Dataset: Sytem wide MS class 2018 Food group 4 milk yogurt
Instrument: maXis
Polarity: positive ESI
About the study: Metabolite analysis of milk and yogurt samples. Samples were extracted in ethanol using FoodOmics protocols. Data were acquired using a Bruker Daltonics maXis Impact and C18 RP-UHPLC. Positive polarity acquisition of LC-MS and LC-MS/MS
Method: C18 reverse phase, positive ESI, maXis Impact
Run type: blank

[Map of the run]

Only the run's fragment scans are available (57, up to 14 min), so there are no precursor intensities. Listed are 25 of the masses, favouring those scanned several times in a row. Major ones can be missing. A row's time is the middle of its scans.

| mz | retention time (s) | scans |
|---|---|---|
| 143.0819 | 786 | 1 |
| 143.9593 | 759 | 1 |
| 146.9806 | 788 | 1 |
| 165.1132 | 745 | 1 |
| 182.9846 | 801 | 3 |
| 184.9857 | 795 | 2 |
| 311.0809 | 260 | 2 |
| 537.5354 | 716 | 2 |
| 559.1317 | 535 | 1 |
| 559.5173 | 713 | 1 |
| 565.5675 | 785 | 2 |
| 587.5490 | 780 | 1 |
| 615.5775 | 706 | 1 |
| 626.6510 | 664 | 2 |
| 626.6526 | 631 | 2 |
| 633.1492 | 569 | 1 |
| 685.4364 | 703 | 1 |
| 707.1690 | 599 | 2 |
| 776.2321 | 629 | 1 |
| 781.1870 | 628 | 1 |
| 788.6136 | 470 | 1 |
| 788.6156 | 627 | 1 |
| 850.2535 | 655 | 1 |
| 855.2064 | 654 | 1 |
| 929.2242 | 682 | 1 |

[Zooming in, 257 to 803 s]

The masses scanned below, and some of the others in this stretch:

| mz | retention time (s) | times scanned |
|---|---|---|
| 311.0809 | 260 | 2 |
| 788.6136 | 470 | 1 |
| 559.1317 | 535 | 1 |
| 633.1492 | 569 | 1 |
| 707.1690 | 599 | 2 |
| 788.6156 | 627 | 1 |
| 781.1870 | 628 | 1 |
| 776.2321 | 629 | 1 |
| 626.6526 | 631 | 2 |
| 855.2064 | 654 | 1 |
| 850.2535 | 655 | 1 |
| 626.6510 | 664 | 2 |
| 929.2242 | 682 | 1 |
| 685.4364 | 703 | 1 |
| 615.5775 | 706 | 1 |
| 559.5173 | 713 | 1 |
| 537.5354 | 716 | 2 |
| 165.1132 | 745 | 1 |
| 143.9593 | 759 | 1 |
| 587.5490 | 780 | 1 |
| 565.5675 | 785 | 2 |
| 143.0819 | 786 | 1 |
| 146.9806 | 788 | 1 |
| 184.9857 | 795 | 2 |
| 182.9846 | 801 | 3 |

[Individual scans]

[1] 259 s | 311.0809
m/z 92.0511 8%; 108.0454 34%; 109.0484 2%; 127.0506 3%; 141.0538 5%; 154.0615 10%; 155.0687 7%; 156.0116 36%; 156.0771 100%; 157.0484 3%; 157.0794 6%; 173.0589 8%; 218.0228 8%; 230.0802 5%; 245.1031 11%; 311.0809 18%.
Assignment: [M+H]+ of C12H14N4O4S, probably Sulfadimethoxine, COc1cc(NS(=O)(=O)c2ccc(N)cc2)nc(OC)n1. Estimated probability 0.79. Likely class: Benzene and substituted derivatives.
Assigned peaks: 108.0454 = C6H6NO+; 141.0538 = C7H9O3+; 154.0615 = C6H8N3O2+ from *Nc1cc(OC)nc(OC)n1; 156.0116 = C6H6NO2S+ from *S(=O)(=O)c1ccc(N)cc1; 156.0771 = C6H10N3O2+ from *Nc1cc(OC)nc(OC)n1; 218.0228 = C6H8N3O4S+ from *S(=O)(=O)Nc1cc(OC)nc(OC)n1; 245.1031 = C12H13N4O2+ loss of H2O2S; 311.0809 = C12H15N4O4S+ precursor
Chance of each structure for C12H14N4O4S [M+H]+: 0.79 Sulfadimethoxine, COc1cc(NS(=O)(=O)c2ccc(N)cc2)nc(OC)n1; 0.09 sulphamoprine, COc1cc(OC)nc(NS(=O)(=O)c2ccc(N)cc2)n1; 0.05 Sulfadoxine, COc1ncnc(NS(=O)(=O)c2ccc(N)cc2)c1OC; 0.07 other

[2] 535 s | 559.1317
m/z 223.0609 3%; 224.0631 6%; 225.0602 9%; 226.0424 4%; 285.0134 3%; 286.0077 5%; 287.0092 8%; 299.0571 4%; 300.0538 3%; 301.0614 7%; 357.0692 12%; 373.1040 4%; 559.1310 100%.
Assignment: Likely siloxane background ion. A better scan would help confirm this. Estimated probability 0.93.

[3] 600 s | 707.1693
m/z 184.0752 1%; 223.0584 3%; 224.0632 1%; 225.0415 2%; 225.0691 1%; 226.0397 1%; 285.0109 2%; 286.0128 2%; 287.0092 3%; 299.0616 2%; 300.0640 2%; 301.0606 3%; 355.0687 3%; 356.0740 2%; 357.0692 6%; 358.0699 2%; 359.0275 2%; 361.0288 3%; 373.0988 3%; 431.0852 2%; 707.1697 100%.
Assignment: Likely siloxane background ion. A better scan would help confirm this. Estimated probability 0.93.

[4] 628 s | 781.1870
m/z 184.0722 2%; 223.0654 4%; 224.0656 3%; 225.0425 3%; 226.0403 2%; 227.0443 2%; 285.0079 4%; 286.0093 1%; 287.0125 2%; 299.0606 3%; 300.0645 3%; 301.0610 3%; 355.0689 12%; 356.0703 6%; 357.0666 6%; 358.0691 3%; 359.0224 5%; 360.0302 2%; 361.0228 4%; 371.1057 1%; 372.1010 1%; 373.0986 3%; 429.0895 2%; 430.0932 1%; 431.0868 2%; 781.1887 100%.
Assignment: Likely siloxane background ion. A better scan would help confirm this. Estimated probability 0.93.

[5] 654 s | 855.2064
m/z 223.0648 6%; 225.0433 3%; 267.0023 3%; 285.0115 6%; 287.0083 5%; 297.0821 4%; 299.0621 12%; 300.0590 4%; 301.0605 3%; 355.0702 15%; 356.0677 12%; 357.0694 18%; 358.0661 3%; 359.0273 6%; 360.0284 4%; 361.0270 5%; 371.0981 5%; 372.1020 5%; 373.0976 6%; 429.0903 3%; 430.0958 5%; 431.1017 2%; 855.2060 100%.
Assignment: Ion formula probably C42H40NaO18+. A better scan would help confirm this. Estimated probability 0.78.
Assigned peaks: 297.0821 = C10H17O10+; 299.0621 = C9H15O11+; 356.0677 = C22H12O5+•; 358.0661 = C16H15NaO8+•; 360.0284 = C11H13NaO12+•; 371.0981 = C16H19O10+; 372.1020 = C14H21NaO10+•; 855.2060 = C42H40NaO18+ precursor

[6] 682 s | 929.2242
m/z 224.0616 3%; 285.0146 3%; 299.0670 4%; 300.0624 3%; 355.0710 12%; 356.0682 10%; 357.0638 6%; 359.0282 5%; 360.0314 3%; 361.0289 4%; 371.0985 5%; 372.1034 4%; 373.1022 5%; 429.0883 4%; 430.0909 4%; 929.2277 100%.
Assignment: Likely siloxane background ion. Estimated probability 0.95.

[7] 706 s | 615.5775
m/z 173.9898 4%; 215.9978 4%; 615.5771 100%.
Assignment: Ion formula probably C38H76N2NaO2+. Another ion of the same compound would help confirm this.

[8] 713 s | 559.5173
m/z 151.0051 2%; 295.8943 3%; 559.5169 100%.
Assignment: The ion is C34H68N2NaO2+. Another ion of the same compound would help confirm this.

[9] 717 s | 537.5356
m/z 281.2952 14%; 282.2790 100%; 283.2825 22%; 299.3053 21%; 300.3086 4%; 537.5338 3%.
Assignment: Tentatively N-[2-(hexadecanoylamino)ethyl]hexadecanamide, CCCCCCCCCCCCCCCC(=O)NCCNC(=O)CCCCCCCCCCCCCCC or a related isomer (C34H68N2O2, [M+H]+). Estimated probability 0.68. Likely class: Fatty Acyls.
Assigned peaks: 281.2952 = C18H37N2+; 282.2790 = C18H36NO+; 299.3053 = C18H39N2O+; 537.5338 = C34H69N2O2+ precursor

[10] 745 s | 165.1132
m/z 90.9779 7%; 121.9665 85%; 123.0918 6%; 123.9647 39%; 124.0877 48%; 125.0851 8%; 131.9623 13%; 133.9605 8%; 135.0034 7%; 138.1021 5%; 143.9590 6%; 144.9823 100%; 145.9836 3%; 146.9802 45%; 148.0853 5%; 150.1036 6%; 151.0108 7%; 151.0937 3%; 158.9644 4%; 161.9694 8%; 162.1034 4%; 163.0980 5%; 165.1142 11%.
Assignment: Ion formula probably C8H13N4+. The call may need more than this one scan. Much of the strong signal is not assigned to this ion.

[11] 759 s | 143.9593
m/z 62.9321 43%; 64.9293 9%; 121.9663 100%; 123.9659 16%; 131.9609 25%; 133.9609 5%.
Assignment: Likely inorganic or metal-containing ion. Estimated probability 0.80.

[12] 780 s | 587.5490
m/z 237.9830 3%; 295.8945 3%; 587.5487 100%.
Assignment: Likely inorganic or metal-containing ion. A better scan would help confirm this. Estimated probability 0.78.

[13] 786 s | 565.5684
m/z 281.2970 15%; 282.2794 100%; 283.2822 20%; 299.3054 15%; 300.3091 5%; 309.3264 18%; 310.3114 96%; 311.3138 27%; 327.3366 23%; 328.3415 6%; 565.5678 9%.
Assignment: Likely N-[2-(hexadecanoylamino)ethyl]octadecanamide, CCCCCCCCCCCCCCCCCC(=O)NCCNC(=O)CCCCCCCCCCCCCCC or a close isomer (C36H72N2O2, [M+H]+). Estimated probability 0.73. Likely class: Fatty Acyls.
Assigned peaks: 282.2794 = C18H36NO+; 299.3054 = C18H39N2O+; 309.3264 = C20H41N2+; 310.3114 = C20H40NO+; 327.3366 = C20H43N2O+; 565.5678 = C36H73N2O2+ precursor

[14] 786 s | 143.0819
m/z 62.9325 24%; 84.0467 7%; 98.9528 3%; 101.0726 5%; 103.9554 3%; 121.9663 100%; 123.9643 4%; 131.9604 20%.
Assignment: Ion formula probably C6H11N2O2+. Much of the strong signal is not assigned to this ion.

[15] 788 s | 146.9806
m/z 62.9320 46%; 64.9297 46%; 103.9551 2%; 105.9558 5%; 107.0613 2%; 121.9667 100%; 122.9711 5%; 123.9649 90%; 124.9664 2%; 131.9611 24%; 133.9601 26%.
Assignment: Likely inorganic or metal-containing ion. Estimated probability 0.80.

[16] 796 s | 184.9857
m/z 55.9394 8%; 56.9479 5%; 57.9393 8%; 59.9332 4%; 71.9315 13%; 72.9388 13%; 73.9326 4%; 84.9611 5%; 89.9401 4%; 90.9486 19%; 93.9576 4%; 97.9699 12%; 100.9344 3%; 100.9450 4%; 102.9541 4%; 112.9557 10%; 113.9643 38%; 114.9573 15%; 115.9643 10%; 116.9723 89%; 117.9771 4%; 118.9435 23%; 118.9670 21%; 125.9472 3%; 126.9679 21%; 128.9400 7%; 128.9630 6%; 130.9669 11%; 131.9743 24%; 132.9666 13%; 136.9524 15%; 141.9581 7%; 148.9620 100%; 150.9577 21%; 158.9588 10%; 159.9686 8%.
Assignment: Likely inorganic or metal-containing ion. Estimated probability 0.80.

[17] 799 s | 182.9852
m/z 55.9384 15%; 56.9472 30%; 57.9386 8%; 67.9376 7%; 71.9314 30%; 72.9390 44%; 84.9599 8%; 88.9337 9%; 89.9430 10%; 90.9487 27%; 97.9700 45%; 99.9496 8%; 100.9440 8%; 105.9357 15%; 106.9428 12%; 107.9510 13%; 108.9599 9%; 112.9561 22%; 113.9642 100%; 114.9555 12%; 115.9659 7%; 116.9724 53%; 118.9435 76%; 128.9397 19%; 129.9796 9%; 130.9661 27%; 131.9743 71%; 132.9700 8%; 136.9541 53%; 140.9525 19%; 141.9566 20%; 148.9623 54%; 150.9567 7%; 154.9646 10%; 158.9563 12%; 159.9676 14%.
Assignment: Likely inorganic or metal-containing ion. Estimated probability 0.80.

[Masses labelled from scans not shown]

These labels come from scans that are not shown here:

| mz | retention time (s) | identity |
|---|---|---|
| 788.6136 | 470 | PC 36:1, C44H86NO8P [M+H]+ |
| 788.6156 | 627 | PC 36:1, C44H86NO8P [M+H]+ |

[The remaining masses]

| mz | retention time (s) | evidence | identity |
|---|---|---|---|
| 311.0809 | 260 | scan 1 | likely Sulfadimethoxine, C12H14N4O4S [M+H]+, often an added standard |
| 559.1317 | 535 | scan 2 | probably a siloxane background ion |
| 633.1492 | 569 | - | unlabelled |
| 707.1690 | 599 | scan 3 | probably a siloxane background ion |
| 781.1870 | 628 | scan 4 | probably a siloxane background ion |
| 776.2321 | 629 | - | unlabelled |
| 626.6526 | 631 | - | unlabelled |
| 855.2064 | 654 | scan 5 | tentatively C42H40NaO18+ |
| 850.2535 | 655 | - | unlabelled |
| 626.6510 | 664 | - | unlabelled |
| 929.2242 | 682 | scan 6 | probably a siloxane background ion |
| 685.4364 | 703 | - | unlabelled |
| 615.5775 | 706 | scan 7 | tentatively C38H76N2NaO2+ |
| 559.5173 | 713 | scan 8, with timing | probably [M+Na]+ of the molecule that gives 537.5354 (tentatively N-[2-(hexadecanoylamino)ethyl]hexadecanamide or an isomer), usually a lab contaminant |
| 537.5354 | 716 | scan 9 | tentatively N-[2-(hexadecanoylamino)ethyl]hexadecanamide or an isomer, C34H68N2O2 [M+H]+, usually a lab contaminant |
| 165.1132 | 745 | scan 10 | tentatively C8H13N4+ (the spectrum may be mixed) |
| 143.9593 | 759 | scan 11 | probably an inorganic or metal-containing ion |
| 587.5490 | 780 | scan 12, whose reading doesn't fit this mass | unlabelled |
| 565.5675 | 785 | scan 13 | likely N-[2-(hexadecanoylamino)ethyl]octadecanamide or an isomer, C36H72N2O2 [M+H]+, usually a lab contaminant |
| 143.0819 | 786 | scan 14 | tentatively C6H11N2O2+ (the spectrum may be mixed) |
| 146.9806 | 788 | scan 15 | probably an inorganic or metal-containing ion |
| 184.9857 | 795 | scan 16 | probably an inorganic or metal-containing ion |
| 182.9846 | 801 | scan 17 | probably an inorganic or metal-containing ion |

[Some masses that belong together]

- At 716 s, 2 masses probably come from one molecule, tentatively N-[2-(hexadecanoylamino)ethyl]hexadecanamide or an isomer (C34H68N2O2), usually a lab contaminant: 537.5354 [M+H]+ and 559.5173 [M+Na]+.